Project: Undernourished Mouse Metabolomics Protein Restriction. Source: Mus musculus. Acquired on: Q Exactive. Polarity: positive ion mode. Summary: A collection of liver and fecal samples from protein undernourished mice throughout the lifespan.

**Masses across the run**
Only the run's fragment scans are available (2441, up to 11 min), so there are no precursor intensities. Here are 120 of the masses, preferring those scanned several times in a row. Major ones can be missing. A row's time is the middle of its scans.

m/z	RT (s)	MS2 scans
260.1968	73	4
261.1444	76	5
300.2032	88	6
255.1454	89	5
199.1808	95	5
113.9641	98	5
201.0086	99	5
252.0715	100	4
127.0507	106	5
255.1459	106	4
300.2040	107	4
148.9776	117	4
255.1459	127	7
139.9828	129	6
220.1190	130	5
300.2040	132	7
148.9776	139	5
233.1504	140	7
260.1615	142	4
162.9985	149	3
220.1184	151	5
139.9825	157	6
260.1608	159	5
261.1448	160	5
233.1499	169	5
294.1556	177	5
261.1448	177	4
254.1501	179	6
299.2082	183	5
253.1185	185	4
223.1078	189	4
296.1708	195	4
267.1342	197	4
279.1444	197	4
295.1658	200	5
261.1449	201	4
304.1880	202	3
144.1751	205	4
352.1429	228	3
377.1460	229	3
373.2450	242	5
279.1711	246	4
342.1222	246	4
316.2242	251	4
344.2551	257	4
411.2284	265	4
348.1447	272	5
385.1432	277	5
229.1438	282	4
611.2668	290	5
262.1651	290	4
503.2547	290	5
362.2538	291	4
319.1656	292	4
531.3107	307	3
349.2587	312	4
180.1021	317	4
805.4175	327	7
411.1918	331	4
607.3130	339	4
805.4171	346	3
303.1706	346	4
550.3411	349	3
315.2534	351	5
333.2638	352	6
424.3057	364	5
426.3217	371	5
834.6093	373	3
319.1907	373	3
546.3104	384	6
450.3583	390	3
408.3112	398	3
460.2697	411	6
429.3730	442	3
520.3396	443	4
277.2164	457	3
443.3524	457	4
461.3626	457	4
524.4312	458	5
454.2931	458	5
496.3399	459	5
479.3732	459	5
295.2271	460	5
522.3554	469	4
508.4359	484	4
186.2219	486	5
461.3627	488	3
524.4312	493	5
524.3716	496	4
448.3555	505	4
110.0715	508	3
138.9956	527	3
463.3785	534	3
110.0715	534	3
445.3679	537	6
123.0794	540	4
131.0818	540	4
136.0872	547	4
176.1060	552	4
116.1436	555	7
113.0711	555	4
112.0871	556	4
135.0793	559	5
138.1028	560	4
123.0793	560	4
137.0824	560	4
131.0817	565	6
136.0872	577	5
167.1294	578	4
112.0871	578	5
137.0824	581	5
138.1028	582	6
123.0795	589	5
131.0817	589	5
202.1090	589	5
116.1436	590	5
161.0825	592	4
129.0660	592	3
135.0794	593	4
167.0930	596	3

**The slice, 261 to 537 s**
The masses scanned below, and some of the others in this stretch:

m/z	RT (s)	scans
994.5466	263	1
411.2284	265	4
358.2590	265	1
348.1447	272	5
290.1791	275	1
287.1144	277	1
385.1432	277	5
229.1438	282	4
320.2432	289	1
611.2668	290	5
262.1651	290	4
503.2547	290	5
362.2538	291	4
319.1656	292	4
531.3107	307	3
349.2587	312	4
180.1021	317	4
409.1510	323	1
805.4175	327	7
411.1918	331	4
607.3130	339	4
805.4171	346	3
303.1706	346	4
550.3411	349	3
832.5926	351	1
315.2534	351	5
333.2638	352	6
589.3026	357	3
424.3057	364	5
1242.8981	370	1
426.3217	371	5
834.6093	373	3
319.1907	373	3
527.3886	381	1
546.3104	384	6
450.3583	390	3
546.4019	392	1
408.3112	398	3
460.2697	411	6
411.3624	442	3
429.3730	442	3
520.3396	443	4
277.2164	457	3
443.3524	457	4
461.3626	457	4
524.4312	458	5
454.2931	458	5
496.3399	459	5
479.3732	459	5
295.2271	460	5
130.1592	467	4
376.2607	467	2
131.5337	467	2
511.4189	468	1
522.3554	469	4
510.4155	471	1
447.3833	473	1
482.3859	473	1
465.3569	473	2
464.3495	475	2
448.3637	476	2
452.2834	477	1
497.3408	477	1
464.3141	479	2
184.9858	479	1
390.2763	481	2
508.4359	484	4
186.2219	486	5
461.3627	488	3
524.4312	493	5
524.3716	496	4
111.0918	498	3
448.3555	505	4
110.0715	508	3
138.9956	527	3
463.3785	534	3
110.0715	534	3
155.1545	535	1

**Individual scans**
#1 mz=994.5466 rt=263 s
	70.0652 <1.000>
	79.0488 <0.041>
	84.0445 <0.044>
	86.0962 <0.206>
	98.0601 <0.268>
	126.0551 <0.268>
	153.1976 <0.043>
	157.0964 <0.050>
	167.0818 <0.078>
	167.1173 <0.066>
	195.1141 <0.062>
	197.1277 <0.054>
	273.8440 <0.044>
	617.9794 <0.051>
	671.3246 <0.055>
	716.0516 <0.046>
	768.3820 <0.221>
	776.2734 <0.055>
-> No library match. No confident formula. Small ions: 167.0818 C8H11N2O2+, 126.0551 C6H8NO2+, 98.0601 C5H8NO+, 86.0962 C5H12N+, 70.0652 C4H8N+.

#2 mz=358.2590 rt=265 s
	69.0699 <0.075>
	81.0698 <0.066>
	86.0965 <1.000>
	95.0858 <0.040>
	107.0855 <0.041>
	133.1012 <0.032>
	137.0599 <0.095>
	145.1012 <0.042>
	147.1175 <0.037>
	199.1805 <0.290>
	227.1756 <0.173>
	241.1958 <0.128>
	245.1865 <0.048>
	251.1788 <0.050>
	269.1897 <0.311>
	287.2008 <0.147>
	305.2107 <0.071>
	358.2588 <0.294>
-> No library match. Ranked ion formulas (unconfirmed): C19H36NO5+ 0.82. The first would be C19H35NO5 as [M+H]+. If C19H36NO5+: assigned ions: 305.2107 C19H29O3+, 287.2008 C19H27O2+, 269.1897 C19H25O+, 241.1958 C18H25+, 145.1012 C11H13+, 137.0599 C8H9O2+, 107.0855 C8H11+, 86.0965 C5H12N+, 81.0698 C6H9+, 69.0699 C5H9+.

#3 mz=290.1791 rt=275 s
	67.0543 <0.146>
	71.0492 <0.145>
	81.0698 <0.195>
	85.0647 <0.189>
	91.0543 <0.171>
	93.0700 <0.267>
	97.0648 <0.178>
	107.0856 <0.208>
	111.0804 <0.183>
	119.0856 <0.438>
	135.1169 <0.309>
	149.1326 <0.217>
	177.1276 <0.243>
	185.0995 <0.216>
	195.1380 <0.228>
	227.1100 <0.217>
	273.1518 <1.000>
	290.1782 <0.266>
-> Best ion formula, uncertain: C14H28NO3S+. Confidence 0.77.
Peak formulas, by exact mass: 67.0543 C5H7+; 71.0492 C4H7O+; 81.0698 C6H9+; 85.0647 C5H9O+; 91.0543 C7H7+; 93.0700 C7H9+; 97.0648 C6H9O+; 107.0856 C8H11+; 111.0804 C7H11O+; 119.0856 C9H11+; 135.1169 C10H15+; 149.1326 C11H17+; 177.1276 C12H17O+; 185.0995 C10H17OS+; 195.1380 C12H19O2+; 227.1100 C12H19O2S+; 273.1518 C14H25O3S+; 290.1782 C14H28NO3S+ precursor

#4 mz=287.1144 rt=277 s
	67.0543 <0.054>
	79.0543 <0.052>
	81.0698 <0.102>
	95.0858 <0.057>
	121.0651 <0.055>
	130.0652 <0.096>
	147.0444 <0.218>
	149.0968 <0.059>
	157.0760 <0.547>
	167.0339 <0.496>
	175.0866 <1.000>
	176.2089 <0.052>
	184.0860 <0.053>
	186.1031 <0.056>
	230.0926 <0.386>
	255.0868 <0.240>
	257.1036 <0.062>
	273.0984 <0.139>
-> Likely formula C14H14N4O3 ([M+H]+, ion C14H15N4O3+). Confidence 0.90.
Ranked candidates for C14H14N4O3 [M+H]+: 0.31 10-(methoxymethyl)-7,8-dimethylbenzo[g]pteridine-2,4-dione, COCn1c2nc(=O)[nH]c(=O)c-2nc2cc(C)c(C)cc21; 0.08 10-(2-hydroxyethyl)-7,8-dimethylbenzo[g]pteridine-2,4-dione, Cc1cc2nc3c(=O)[nH]c(=O)nc-3n(CCO)c2cc1C; 0.04 COCn1c(=O)nc(O)c2nc3cc(C)c(C)cc3nc21 (in silico); 0.03 Cc1cc2c(cc1C)[n+]([O-])c1c(=O)n(C)c(=O)nc-1n2C; 0.54 something else
Peak formulas, by exact mass: 67.0543 C5H7+; 79.0543 C6H7+; 81.0698 C6H9+; 95.0858 C7H11+; 121.0651 C8H9O+; 130.0652 C9H8N+; 147.0444 C9H7O2+; 149.0968 C10H13O+; 157.0760 C10H9N2+; 175.0866 C10H11N2O+; 184.0860 C11H10N3+; 186.1031 C11H12N3+; 230.0926 C12H12N3O2+; 255.0868 C13H11N4O2+; 257.1036 C13H13N4O2+; 273.0984 C13H13N4O3+

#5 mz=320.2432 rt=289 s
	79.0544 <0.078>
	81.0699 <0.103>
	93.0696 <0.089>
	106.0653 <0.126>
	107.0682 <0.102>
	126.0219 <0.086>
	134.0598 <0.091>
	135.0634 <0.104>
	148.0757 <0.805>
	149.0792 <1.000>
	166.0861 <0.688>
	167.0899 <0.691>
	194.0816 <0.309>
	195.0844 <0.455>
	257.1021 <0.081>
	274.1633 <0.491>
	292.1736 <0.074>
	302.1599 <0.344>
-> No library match. No confident formula. Small ions: 106.0653 C7H8N+, 93.0696 C7H9+, 81.0699 C6H9+, 79.0544 C6H7+.

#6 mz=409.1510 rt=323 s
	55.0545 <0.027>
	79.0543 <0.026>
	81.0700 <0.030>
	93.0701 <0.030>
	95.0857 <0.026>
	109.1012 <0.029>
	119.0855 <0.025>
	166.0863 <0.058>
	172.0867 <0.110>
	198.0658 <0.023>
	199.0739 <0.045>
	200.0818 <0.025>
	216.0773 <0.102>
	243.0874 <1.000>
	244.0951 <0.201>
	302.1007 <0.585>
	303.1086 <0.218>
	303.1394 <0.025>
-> Best ion formula, uncertain: C21H21N4O5+. Confidence 0.67.
Peak formulas, by exact mass: 166.0863 C9H12NO2+; 172.0867 C10H10N3+; 216.0773 C11H10N3O2+; 243.0874 C12H11N4O2+; 244.0951 C12H12N4O2+•; 302.1007 C14H14N4O4+•; 303.1086 C14H15N4O4+

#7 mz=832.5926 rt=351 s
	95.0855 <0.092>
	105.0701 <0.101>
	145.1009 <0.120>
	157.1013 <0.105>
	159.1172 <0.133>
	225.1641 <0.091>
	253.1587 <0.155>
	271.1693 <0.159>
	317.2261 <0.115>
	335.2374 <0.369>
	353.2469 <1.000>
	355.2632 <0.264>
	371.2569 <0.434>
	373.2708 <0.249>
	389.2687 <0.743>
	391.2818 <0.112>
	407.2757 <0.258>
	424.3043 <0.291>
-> Best ion formula, uncertain: C48H82NO10+. Confidence 0.69.
Peak formulas, by exact mass: 95.0855 C7H11+; 105.0701 C8H9+; 145.1009 C11H13+; 157.1013 C12H13+; 159.1172 C12H15+; 225.1641 C17H21+; 253.1587 C18H21O+; 271.1693 C18H23O2+; 317.2261 C24H29+; 335.2374 C24H31O+; 353.2469 C24H33O2+; 355.2632 C24H35O2+; 371.2569 C24H35O3+; 389.2687 C24H37O4+; 424.3043 C24H42NO5+

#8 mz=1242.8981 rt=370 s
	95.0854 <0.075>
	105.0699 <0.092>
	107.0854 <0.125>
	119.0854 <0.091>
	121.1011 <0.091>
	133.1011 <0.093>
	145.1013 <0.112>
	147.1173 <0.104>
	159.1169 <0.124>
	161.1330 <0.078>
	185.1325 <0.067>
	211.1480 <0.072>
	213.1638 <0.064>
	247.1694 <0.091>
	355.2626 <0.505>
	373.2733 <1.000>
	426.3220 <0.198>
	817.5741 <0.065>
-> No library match. No confident formula. Small ions: 161.1330 C12H17+, 159.1169 C12H15+, 147.1173 C11H15+, 145.1013 C11H13+, 133.1011 C10H13+, 121.1011 C9H13+, 119.0854 C9H11+, 107.0854 C8H11+, 105.0699 C8H9+, 95.0854 C7H11+.

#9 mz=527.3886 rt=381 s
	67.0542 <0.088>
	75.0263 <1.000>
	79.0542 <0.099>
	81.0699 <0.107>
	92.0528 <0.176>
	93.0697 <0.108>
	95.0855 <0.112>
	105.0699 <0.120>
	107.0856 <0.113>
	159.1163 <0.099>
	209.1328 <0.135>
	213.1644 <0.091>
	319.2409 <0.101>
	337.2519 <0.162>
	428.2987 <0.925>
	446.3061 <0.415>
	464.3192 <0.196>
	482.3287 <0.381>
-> Likely formula C29H51NO4S ([M+NH4]+, ion C29H55N2O4S+). Confidence 0.74. Class: Steroids and steroid derivatives.
Peak formulas, by exact mass: 67.0542 C5H7+; 75.0263 C3H7S+; 79.0542 C6H7+; 81.0699 C6H9+; 92.0528 C3H10NS+; 93.0697 C7H9+; 95.0855 C7H11+; 105.0699 C8H9+; 107.0856 C8H11+; 159.1163 C12H15+; 213.1644 C16H21+; 319.2409 C16H35N2O2S+; 337.2519 C16H37N2O3S+; 428.2987 C27H42NOS+; 464.3192 C27H46NO3S+; 482.3287 C27H48NO4S+

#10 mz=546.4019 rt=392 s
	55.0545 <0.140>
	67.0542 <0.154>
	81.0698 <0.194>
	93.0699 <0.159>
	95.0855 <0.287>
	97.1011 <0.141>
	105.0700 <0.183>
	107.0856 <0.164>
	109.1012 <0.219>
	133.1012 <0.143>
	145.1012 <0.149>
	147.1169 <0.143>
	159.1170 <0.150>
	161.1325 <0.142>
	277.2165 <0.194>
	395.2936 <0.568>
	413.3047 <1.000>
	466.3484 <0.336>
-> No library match. Ranked ion formulas (unconfirmed): C29H56NO8+ 0.30. Small ions: 161.1325 C12H17+, 159.1170 C12H15+, 147.1169 C11H15+, 145.1012 C11H13+, 133.1012 C10H13+, 109.1012 C8H13+, 107.0856 C8H11+, 105.0700 C8H9+, 97.1011 C7H13+, 95.0855 C7H11+, 93.0699 C7H9+, 81.0698 C6H9+, 67.0542 C5H7+, 55.0545 C4H7+.

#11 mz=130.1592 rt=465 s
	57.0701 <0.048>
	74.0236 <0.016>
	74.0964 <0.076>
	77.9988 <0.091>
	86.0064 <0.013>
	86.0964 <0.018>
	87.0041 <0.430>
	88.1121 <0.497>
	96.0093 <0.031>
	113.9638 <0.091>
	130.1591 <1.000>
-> Composition C8H20N+; not identified further.

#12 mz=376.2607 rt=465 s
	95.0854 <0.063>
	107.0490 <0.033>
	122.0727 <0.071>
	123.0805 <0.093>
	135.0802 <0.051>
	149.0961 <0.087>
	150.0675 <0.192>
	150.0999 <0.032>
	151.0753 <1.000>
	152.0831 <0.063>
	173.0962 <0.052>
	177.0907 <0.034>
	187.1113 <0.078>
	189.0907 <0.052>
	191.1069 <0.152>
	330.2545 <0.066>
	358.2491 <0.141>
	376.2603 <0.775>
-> Likely formula C21H33N3O3 ([M+H]+, ion C21H34N3O3+). Confidence 0.70.
Peak formulas, by exact mass: 95.0854 C7H11+; 123.0805 C8H11O+; 135.0802 C9H11O+; 149.0961 C10H13O+; 150.0675 C9H10O2+•; 151.0753 C9H11O2+; 173.0962 C12H13O+; 187.1113 C13H15O+; 189.0907 C12H13O2+; 191.1069 C12H15O2+; 330.2545 C20H32N3O+; 358.2491 C21H32N3O2+; 376.2603 C21H34N3O3+ precursor

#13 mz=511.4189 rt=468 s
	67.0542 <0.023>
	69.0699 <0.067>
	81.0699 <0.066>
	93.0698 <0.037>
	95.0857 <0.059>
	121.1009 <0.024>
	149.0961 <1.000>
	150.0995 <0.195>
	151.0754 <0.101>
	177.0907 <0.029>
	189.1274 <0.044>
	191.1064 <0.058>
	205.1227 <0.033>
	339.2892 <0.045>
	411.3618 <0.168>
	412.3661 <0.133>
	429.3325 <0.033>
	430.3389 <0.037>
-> Best ion formula, uncertain: C30H56NO5+. What was isolated is the M+1 isotope of that ion. Confidence 0.62.

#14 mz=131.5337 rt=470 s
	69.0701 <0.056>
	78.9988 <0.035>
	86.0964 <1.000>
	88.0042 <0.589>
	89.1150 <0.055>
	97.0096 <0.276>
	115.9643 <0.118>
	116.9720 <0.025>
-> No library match. No confident formula.

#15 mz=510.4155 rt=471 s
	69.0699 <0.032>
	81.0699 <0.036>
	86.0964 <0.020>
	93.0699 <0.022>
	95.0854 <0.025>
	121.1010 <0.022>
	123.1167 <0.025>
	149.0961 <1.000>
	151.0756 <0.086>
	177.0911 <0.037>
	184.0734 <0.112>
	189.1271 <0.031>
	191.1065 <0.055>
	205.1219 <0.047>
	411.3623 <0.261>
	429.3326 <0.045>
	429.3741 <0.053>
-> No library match. Ranked ion formulas (unconfirmed): C30H56NO5+ 0.88. If C30H56NO5+: peaks explained: 429.3741 C29H49O2+, 411.3623 C29H47O+, 205.1219 C13H17O2+, 191.1065 C12H15O2+, 151.0756 C9H11O2+, 149.0961 C10H13O+.

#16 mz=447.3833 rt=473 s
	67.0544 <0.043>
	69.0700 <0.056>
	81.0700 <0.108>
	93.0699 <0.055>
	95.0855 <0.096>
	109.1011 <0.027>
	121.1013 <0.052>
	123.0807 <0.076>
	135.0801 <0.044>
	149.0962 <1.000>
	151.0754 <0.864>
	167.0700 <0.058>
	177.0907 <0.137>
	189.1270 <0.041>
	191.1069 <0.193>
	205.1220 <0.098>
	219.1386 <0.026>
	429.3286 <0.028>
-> Likely formula C29H50O3 ([M+H]+, ion C29H51O3+). Confidence 0.79. Class: Prenol lipids.
Peak formulas, by exact mass: 67.0544 C5H7+; 69.0700 C5H9+; 81.0700 C6H9+; 93.0699 C7H9+; 95.0855 C7H11+; 121.1013 C9H13+; 123.0807 C8H11O+; 135.0801 C9H11O+; 149.0962 C10H13O+; 151.0754 C9H11O2+; 167.0700 C9H11O3+; 177.0907 C11H13O2+; 189.1270 C13H17O+; 191.1069 C12H15O2+; 205.1220 C13H17O2+

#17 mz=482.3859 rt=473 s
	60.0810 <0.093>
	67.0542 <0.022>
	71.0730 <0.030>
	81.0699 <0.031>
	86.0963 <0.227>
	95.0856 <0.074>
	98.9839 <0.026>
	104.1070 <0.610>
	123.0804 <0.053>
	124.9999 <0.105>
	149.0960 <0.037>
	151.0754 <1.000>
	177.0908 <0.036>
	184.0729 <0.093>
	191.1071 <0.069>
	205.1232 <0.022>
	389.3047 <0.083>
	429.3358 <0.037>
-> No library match. Ranked ion formulas (unconfirmed): C28H52NO5+ 0.57. If C28H52NO5+: fragments: 389.3047 C25H41O3+, 191.1071 C12H15O2+, 151.0754 C9H11O2+, 123.0804 C8H11O+, 95.0856 C7H11+.

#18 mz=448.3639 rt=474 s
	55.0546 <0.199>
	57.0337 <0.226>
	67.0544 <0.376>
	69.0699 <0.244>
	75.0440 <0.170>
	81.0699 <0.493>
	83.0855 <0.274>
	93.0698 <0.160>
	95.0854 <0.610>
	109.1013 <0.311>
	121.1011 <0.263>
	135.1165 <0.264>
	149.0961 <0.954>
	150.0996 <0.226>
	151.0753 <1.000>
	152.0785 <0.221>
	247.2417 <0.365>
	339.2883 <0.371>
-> [M+NH4]+ of C24H46O6; a weak lead is Diglyceryl monooleate, CCCCCCCCC=CCCCCCCCC(=O)OCC(O)COCC(O)CO or something close to it. Confidence 0.52. Class: Glycerolipids.
Ranked candidates for C24H46O6 [M+NH4]+: 0.28 Diglyceryl monooleate, CCCCCCCCC=CCCCCCCCC(=O)OCC(O)COCC(O)CO; 0.09 [2-(2,3-dihydroxypropoxy)-3-hydroxypropyl] octadec-9-enoate, CCCCCCCCC=CCCCCCCCC(=O)OCC(CO)OCC(O)CO; 0.06 CCCCCCCCC=CCCCCCCCC(=O)OC(CO)COCC(O)CO; 0.57 something else
Peak formulas, by exact mass: 55.0546 C4H7+; 57.0337 C3H5O+; 67.0544 C5H7+; 69.0699 C5H9+; 75.0440 C3H7O2+; 81.0699 C6H9+; 83.0855 C6H11+; 93.0698 C7H9+; 95.0854 C7H11+; 109.1013 C8H13+; 121.1011 C9H13+; 135.1165 C10H15+; 149.0961 C10H13O+; 151.0753 C9H11O2+; 339.2883 C21H39O3+

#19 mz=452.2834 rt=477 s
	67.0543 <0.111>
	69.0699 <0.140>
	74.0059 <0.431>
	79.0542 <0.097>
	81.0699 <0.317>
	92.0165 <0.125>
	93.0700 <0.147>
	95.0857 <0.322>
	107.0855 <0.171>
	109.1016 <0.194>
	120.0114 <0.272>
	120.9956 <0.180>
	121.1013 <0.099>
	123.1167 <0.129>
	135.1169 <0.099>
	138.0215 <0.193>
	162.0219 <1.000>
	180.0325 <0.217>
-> [M+H]+ of C25H41NO4S; best candidate, uncertain: CC(=O)NC(CS(=O)CC=C(C)CCC=C(C)CCC=C(C)CCC=C(C)C)C(=O)O. Confidence 0.53.
Ranked candidates for C25H41NO4S [M+H]+: 0.53 CC(=O)NC(CS(=O)CC=C(C)CCC=C(C)CCC=C(C)CCC=C(C)C)C(=O)O; 0.47 something else
Peak formulas, by exact mass: 67.0543 C5H7+; 69.0699 C5H9+; 74.0059 C2H4NS+; 79.0542 C6H7+; 81.0699 C6H9+; 92.0165 C2H6NOS+; 93.0700 C7H9+; 95.0857 C7H11+; 107.0855 C8H11+; 109.1016 C8H13+; 120.0114 C3H6NO2S+; 120.9956 C3H5O3S+; 121.1013 C9H13+; 123.1167 C9H15+; 135.1169 C10H15+; 138.0215 C3H8NO3S+; 162.0219 C5H8NO3S+; 180.0325 C5H10NO4S+

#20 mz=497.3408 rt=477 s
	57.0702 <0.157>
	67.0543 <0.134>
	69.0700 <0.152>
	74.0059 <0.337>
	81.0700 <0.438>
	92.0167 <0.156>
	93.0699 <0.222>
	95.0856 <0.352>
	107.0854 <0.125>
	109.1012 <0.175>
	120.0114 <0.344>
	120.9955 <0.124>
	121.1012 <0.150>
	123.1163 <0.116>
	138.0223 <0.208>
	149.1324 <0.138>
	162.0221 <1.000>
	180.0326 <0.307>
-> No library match. Ranked ion formulas (unconfirmed): C27H49N2O4S+ 0.63. If C27H49N2O4S+: fragments: 180.0326 C5H10NO4S+, 162.0221 C5H8NO3S+, 149.1324 C11H17+, 138.0223 C3H8NO3S+, 123.1163 C9H15+, 121.1012 C9H13+, 120.9955 C3H5O3S+, 120.0114 C3H6NO2S+, 109.1012 C8H13+, 107.0854 C8H11+, 95.0856 C7H11+, 93.0699 C7H9+, 92.0167 C2H6NOS+, 81.0700 C6H9+, 74.0059 C2H4NS+, 69.0700 C5H9+, 67.0543 C5H7+, 57.0702 C4H9+.

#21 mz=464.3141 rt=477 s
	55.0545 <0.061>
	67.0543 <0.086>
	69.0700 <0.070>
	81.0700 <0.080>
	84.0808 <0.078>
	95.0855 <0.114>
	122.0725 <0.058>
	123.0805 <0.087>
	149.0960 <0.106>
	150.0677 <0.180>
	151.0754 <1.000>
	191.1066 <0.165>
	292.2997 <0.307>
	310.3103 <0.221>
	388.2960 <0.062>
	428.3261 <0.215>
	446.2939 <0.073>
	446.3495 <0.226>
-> Probably LPE O-18:2, C23H46NO6P, as [M+H]+. Confidence 0.84.
Peak formulas, by exact mass: 55.0545 C4H7+; 67.0543 C5H7+; 69.0700 C5H9+; 81.0700 C6H9+; 84.0808 C5H10N+; 95.0855 C7H11+; 123.0805 C8H11O+; 149.0960 C10H13O+; 151.0754 C9H11O2+; 191.1066 C12H15O2+; 292.2997 C20H38N+; 310.3103 C20H40NO+; 388.2960 C21H43NO3P+

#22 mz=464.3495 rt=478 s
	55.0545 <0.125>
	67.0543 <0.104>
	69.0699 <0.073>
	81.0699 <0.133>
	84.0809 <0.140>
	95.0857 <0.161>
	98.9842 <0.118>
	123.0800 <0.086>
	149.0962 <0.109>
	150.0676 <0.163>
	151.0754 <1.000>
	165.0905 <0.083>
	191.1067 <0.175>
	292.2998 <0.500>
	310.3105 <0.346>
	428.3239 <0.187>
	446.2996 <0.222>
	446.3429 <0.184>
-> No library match. No confident formula. Small ions: 149.0962 C10H13O+, 95.0857 C7H11+, 84.0809 C5H10N+, 81.0699 C6H9+, 69.0699 C5H9+, 67.0543 C5H7+, 55.0545 C4H7+.

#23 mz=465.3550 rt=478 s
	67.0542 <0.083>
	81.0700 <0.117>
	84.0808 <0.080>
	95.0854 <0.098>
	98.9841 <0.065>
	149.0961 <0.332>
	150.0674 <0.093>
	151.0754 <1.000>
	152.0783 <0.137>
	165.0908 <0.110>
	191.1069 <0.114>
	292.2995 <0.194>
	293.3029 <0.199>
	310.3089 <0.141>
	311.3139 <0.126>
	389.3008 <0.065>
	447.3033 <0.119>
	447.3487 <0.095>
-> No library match. No confident formula. Small ions: 149.0961 C10H13O+, 95.0854 C7H11+, 84.0808 C5H10N+, 81.0700 C6H9+, 67.0542 C5H7+.

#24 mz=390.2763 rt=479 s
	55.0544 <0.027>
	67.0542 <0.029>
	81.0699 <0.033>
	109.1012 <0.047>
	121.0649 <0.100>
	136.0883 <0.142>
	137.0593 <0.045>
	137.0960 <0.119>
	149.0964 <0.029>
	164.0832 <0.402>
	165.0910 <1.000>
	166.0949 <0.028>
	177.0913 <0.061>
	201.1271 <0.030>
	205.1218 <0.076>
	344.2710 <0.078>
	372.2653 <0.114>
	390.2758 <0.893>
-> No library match. Ranked ion formulas (unconfirmed): C22H36N3O3+ 0.88. The first would be C22H35N3O3 as [M+H]+. If C22H36N3O3+: assigned product ions: 372.2653 C22H34N3O2+, 344.2710 C21H34N3O+, 205.1218 C13H17O2+, 177.0913 C11H13O2+, 165.0910 C10H13O2+, 137.0960 C9H13O+, 137.0593 C8H9O2+, 121.0649 C8H9O+, 109.1012 C8H13+. Precursor loses H2O to 372.2653.

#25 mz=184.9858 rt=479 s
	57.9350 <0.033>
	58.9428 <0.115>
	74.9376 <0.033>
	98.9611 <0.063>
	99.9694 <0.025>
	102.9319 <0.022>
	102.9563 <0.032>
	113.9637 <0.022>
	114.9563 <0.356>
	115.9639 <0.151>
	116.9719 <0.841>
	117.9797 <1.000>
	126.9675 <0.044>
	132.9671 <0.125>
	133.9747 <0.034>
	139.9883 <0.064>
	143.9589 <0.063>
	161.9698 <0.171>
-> Likely inorganic or metal-containing ion. Confidence 0.80.

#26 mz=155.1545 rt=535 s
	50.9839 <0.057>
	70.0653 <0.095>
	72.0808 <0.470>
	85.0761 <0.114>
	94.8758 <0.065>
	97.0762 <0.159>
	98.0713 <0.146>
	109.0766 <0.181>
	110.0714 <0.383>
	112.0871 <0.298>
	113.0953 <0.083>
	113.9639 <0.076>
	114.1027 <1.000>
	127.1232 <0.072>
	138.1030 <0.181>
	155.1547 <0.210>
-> Best ion formula, uncertain: C9H19N2+. This ion alone may not settle the call.

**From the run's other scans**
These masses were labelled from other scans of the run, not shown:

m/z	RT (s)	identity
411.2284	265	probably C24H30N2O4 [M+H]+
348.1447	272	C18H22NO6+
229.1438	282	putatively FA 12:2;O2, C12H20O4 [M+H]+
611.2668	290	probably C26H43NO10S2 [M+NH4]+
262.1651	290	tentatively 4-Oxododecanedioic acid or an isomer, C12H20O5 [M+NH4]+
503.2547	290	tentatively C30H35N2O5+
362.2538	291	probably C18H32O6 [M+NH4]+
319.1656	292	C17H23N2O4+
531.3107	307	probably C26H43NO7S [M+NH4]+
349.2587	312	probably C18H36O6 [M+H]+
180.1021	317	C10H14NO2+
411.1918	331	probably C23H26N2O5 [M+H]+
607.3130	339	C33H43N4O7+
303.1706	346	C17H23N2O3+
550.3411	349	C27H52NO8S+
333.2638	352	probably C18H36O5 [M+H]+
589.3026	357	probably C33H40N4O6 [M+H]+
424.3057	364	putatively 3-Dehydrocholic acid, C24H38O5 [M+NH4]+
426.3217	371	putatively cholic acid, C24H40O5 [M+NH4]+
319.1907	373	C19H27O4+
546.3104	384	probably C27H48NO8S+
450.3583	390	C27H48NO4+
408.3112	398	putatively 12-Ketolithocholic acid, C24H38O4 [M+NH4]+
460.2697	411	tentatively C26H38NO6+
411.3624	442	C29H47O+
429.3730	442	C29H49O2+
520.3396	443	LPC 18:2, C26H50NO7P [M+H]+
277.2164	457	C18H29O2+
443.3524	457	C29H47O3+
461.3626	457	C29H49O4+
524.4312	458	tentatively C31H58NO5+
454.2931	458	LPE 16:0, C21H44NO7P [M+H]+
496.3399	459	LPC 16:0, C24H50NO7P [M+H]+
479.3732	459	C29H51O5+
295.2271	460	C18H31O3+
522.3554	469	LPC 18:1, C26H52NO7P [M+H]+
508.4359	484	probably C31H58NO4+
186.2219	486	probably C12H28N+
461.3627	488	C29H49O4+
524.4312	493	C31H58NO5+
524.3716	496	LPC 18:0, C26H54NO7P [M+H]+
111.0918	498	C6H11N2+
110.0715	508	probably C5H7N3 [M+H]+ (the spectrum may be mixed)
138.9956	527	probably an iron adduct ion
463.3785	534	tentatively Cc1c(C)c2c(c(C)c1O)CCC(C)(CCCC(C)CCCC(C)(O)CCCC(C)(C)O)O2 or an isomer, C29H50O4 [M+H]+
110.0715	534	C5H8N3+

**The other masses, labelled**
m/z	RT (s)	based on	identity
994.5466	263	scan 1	unknown
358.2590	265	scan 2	unknown
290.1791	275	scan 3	tentatively C14H28NO3S+
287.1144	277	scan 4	probably C14H14N4O3 [M+H]+
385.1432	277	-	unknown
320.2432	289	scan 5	unknown
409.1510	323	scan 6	tentatively C21H21N4O5+
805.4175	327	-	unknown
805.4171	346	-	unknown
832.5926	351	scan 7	tentatively C48H82NO10+
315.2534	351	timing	probably [M+H-H2O]+ of the molecule that gives 333.2638 (C18H36O5)
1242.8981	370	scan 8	unknown
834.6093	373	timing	probably [2M+NH4]+ of the molecule that gives 426.3217 (putatively cholic acid)
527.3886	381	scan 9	probably C29H51NO4S [M+NH4]+
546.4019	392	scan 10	unknown
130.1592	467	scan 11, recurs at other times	probably C8H20N+ (perhaps background, or a peak's tail)
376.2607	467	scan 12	probably C21H33N3O3 [M+H]+
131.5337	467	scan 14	unknown
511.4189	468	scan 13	perhaps an isotope peak of C30H56NO5+
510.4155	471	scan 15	unknown
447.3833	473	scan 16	probably C29H50O3 [M+H]+
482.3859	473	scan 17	unknown
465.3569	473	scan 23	unknown
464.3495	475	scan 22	unknown
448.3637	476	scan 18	tentatively Diglyceryl monooleate or an isomer, C24H46O6 [M+NH4]+
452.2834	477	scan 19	tentatively CC(=O)NC(CS(=O)CC=C(C)CCC=C(C)CCC=C(C)CCC=C(C)C)C(=O)O, C25H41NO4S [M+H]+
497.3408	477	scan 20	unknown
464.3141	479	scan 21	likely LPE O-18:2, C23H46NO6P [M+H]+
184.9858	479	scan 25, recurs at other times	probably an inorganic or metal-containing ion (perhaps background, or a peak's tail)
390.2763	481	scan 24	unknown
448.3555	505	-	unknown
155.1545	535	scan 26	tentatively C9H19N2+

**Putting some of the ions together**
- At 352 s, 2 masses probably come from one molecule, C18H36O5: 333.2638 [M+H]+ and 315.2534 [M+H-H2O]+.
- At 371 s, 2 masses probably come from one molecule, putatively cholic acid (C24H40O5): 426.3217 [M+NH4]+ and 834.6093 [2M+NH4]+.